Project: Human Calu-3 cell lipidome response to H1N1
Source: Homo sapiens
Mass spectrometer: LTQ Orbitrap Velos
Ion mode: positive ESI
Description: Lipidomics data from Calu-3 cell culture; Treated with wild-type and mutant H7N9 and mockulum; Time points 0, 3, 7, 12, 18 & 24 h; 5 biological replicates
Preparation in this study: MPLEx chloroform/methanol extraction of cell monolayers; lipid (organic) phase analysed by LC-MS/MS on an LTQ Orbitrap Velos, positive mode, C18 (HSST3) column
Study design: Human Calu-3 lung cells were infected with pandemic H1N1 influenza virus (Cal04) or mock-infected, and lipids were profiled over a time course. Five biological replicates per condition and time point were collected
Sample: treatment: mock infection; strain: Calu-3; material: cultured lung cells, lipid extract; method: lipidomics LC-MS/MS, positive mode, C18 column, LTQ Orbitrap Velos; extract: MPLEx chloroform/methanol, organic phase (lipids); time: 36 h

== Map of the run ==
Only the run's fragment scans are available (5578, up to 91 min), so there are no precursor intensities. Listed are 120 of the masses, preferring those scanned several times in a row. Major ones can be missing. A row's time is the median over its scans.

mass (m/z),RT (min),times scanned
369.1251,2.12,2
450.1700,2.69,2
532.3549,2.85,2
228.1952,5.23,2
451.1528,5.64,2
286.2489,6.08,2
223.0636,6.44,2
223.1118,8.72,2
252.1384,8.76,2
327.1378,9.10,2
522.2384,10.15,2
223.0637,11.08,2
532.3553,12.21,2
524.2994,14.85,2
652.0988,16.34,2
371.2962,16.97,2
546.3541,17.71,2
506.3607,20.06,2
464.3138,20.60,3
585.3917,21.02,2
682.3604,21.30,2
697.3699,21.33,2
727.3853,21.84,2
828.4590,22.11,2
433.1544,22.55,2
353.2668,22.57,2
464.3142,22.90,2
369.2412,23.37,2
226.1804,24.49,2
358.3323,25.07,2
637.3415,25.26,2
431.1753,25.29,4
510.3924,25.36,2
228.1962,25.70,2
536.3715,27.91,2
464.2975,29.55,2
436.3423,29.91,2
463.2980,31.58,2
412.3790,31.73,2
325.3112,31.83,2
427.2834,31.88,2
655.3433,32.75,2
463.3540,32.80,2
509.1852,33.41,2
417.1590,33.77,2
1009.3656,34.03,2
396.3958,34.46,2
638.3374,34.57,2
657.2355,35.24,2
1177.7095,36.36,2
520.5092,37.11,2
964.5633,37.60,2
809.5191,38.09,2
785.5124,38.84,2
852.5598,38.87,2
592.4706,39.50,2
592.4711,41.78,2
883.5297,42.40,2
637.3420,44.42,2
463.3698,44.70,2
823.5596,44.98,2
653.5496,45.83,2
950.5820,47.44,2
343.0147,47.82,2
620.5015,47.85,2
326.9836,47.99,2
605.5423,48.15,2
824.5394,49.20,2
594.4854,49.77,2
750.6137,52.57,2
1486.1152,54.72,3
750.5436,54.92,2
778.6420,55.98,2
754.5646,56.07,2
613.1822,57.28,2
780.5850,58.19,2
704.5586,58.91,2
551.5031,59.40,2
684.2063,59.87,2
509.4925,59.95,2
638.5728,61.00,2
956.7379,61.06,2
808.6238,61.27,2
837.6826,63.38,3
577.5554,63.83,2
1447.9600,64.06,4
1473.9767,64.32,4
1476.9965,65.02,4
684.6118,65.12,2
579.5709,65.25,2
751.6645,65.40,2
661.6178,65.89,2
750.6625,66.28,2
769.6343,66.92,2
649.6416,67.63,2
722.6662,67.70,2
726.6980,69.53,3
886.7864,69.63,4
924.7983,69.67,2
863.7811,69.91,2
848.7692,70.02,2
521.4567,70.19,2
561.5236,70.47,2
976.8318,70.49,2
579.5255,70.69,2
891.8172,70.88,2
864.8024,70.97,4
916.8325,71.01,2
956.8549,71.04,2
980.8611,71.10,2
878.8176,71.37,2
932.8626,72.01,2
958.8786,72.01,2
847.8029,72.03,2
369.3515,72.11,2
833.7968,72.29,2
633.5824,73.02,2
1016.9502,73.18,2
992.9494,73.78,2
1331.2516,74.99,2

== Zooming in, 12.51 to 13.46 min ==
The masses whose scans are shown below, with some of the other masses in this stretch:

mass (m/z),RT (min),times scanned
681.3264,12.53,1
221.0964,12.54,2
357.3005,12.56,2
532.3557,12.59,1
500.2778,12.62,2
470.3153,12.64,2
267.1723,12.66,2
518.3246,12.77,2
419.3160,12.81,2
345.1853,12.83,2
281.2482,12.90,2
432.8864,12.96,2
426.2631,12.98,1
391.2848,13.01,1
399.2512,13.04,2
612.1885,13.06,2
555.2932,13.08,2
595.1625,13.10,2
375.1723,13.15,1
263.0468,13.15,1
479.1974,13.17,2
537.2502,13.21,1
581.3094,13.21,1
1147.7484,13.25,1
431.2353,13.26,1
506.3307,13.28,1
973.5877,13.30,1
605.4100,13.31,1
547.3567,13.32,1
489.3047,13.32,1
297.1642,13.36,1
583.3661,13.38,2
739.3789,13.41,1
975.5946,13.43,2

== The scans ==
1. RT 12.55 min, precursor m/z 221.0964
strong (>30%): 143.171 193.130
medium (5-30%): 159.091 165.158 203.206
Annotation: Composition C16H13O+; not identified further. This scan alone may not settle the call. Much of the strong signal is not assigned to this ion.

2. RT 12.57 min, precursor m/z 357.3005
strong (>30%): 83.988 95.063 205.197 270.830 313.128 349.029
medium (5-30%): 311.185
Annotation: Ion formula probably C21H41O4+. This scan alone may not settle the call.

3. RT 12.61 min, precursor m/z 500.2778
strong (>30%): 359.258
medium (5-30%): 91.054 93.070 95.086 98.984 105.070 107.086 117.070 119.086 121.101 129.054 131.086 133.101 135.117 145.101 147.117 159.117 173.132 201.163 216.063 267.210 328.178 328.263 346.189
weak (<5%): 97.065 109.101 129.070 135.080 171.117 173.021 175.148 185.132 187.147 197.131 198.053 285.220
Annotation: [M+H]+ of LPE 20:5, C25H42NO7P (rule-based lipid annotation).
Assigned peaks:
- 91.054 C7H7+
- 93.070 C7H9+
- 95.086 C7H11+
- 98.984 H4O4P+
- 105.070 C8H9+
- 107.086 C8H11+
- 109.101 C8H13+
- 117.070 C9H9+
- 119.086 C9H11+
- 121.101 C9H13+
- 129.054 C6H9O3+
- 129.070 C10H9+
- 131.086 C10H11+
- 133.101 C10H13+
- 135.117 C10H15+
- 145.101 C11H13+
- 147.117 C11H15+
- 159.117 C12H15+
- 173.132 C13H17+
- 175.148 C13H19+
- 185.132 C14H17+
- 187.147 C14H19+
- 198.053 C5H13NO5P+
- 201.163 C15H21+
- 216.063 C5H15NO6P+
- 267.210 C20H27+
- 285.220 C20H29O+
- 328.263 C22H34NO+
- 359.258 C23H35O3+

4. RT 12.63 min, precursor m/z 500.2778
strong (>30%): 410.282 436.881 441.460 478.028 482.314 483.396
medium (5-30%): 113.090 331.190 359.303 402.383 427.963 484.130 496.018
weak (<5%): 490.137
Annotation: Composition C25H43NO7P+; not identified further. This scan alone may not settle the call. Much of the strong signal is not assigned to this ion.

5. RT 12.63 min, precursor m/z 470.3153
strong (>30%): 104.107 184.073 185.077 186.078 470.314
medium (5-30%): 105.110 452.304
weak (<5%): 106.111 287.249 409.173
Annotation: Mass differences fit H2O to 452.304. Low-mass fragments fit 104.107 C5H14NO+. Formula: undetermined. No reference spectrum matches.

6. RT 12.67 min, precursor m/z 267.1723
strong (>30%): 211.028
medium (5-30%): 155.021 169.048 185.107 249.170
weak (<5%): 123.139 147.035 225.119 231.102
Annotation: Composition C12H28O4P+; not identified further. This scan alone may not settle the call. Much of the strong signal is not assigned to this ion.

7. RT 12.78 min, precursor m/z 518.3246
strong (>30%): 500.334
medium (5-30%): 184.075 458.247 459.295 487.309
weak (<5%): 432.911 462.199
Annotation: Ion formula probably C26H49NO7P+. Much of the strong signal is not assigned to this ion.

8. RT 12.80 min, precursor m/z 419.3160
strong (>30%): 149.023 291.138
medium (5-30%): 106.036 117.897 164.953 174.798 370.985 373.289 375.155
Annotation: Ion C26H43O4+, likely [M+H]+ of C26H42O4; structure open. Estimated probability 0.73. Class: Benzene and substituted derivatives.
Assigned peaks:
- 149.023 C8H5O3+
Chance of each structure for C26H42O4 [M+H]+:
- Diisononyl phthalate, CC(C)CCCCCCOC(=O)c1ccccc1C(=O)OCCCCCCC(C)C (0.18)
- Octyl decyl phthalate, CCCCCCCCCCOC(=O)c1ccccc1C(=O)OCCCCCCCC (0.05)
- Dinonyl phthalate, CCCCCCCCCOC(=O)c1ccccc1C(=O)OCCCCCCCCC (0.03)
- not listed (0.74)

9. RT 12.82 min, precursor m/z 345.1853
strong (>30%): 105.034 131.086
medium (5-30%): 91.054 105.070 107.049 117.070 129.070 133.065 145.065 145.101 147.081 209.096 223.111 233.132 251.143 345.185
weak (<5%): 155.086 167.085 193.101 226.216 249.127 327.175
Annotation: Ion formula probably C24H25O2+. Estimated probability 0.84.
Assigned peaks:
- 91.054 C7H7+
- 105.034 C7H5O+
- 105.070 C8H9+
- 107.049 C7H7O+
- 117.070 C9H9+
- 129.070 C10H9+
- 131.086 C10H11+
- 133.065 C9H9O+
- 145.065 C10H9O+
- 145.101 C11H13+
- 147.081 C10H11O+
- 209.096 C15H13O+
- 223.111 C16H15O+
- 233.132 C18H17+
- 251.143 C18H19O+ (C6H6O lost)
- 327.175 C24H23O+ (H2O lost)
- 345.185 precursor

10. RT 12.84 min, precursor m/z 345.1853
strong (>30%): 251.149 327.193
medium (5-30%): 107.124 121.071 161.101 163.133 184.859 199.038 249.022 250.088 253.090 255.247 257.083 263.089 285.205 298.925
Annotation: Ion formula probably C24H25O2+. This scan alone may not settle the call. Much of the strong signal is not assigned to this ion.

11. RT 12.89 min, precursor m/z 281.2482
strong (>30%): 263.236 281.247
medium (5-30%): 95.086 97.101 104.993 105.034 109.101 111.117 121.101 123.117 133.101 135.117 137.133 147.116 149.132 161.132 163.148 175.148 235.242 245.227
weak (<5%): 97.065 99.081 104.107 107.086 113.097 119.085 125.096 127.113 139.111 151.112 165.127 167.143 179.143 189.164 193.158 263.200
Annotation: Composition C18H33O2+; not identified further. Estimated probability 1.00.
Assigned peaks:
- 95.086 C7H11+
- 97.065 C6H9O+
- 97.101 C7H13+
- 99.081 C6H11O+
- 107.086 C8H11+
- 109.101 C8H13+
- 111.117 C8H15+
- 113.097 C7H13O+
- 119.085 C9H11+
- 121.101 C9H13+
- 123.117 C9H15+
- 125.096 C8H13O+
- 127.113 C8H15O+
- 133.101 C10H13+
- 135.117 C10H15+
- 137.133 C10H17+
- 139.111 C9H15O+
- 147.116 C11H15+
- 149.132 C11H17+
- 151.112 C10H15O+
- 163.148 C12H19+
- 165.127 C11H17O+
- 167.143 C11H19O+
- 179.143 C12H19O+
- 193.158 C13H21O+ (C5H12O lost)
- 235.242 C17H31+ (CH2O2 lost)
- 245.227 C18H29+ (2 H2O lost)
- 263.236 C18H31O+ (H2O lost)
- 281.247 precursor

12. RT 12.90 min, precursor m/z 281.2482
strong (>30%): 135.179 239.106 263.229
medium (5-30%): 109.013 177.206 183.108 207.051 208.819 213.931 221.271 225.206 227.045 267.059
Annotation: Composition C18H33O2+; not identified further. This scan alone may not settle the call.

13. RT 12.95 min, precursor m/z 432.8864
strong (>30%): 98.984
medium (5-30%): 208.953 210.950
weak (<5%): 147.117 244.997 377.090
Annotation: Likely inorganic or metal-containing ion. Estimated probability 0.80.

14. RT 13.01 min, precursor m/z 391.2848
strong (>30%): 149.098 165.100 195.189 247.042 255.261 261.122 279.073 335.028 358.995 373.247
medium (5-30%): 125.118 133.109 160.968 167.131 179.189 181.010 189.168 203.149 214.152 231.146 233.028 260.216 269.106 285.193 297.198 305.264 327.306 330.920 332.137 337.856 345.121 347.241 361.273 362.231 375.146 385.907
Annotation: Ion formula probably C24H39O4+. Much of the strong signal is not assigned to this ion.

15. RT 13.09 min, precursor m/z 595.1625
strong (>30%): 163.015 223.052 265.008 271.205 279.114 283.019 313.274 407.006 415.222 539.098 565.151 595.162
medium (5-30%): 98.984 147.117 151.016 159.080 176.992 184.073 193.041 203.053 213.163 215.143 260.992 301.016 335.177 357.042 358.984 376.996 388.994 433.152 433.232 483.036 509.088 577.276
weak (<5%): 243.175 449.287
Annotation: Mass differences fit CH2O to 565.151, C4H8 to 539.098. Low-mass fragments fit 147.117 C11H15+. Formula: undetermined. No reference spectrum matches.

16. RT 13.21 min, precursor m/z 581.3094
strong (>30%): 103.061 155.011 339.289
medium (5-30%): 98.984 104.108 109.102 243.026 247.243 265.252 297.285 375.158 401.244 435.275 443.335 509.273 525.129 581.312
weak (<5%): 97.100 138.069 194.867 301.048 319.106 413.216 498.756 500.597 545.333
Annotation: Ion formula probably C27H50O11P+.

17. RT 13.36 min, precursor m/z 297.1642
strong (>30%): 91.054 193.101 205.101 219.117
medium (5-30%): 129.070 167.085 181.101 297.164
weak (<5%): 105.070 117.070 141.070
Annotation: Composition C23H21+; not identified further. Estimated probability 0.94.
Assigned peaks:
- 91.054 C7H7+
- 129.070 C10H9+
- 167.085 C13H11+
- 181.101 C14H13+
- 193.101 C15H13+
- 205.101 C16H13+ (C7H8 lost)
- 219.117 C17H15+ (C6H6 lost)
- 297.164 precursor

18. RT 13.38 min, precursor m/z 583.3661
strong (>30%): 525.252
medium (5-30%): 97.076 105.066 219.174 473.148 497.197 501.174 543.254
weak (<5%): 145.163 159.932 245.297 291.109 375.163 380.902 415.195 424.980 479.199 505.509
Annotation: Low-mass fragments fit 105.066 C3H9N2O2+, 97.076 C5H9N2+. Formula: undetermined. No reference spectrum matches.

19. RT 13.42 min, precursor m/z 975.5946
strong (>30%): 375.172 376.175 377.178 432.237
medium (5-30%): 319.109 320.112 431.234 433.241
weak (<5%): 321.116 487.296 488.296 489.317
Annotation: Ion formula probably C58H87O8P2+. What was isolated is the M+2 isotope of that ion.

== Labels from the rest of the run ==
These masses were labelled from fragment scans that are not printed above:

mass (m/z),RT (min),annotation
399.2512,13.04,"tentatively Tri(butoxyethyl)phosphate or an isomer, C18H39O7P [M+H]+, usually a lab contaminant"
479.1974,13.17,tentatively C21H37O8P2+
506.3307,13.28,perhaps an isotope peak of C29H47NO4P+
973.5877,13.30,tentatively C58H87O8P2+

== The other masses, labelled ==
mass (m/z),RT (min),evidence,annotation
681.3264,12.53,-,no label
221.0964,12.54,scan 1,probably C16H13O+ (the spectrum may be mixed)
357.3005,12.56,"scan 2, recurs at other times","tentatively C21H41O4+ (perhaps background, or a peak's tail)"
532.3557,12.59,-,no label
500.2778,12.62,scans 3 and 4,"LPE 20:5, C25H42NO7P [M+H]+"
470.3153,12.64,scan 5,no label
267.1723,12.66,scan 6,probably C12H28O4P+ (the spectrum may be mixed)
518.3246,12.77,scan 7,tentatively C26H49NO7P+ (the spectrum may be mixed)
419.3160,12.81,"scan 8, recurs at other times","probably C26H42O4 [M+H]+ (perhaps background, or a peak's tail)"
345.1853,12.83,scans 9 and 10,tentatively C24H25O2+
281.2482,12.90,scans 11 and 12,C18H33O2+
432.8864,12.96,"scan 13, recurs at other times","probably an inorganic or metal-containing ion (perhaps background, or a peak's tail)"
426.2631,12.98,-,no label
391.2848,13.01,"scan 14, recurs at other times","tentatively C24H39O4+ (the spectrum may be mixed) (perhaps background, or a peak's tail)"
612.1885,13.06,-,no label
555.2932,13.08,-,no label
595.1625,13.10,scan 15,no label
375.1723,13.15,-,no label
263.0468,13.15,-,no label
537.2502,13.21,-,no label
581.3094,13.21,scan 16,tentatively C27H50O11P+
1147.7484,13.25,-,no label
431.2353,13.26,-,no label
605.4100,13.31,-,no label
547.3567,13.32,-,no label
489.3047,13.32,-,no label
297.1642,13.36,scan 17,C23H21+
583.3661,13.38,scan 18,no label
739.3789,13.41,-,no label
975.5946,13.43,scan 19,perhaps an isotope peak of C58H87O8P2+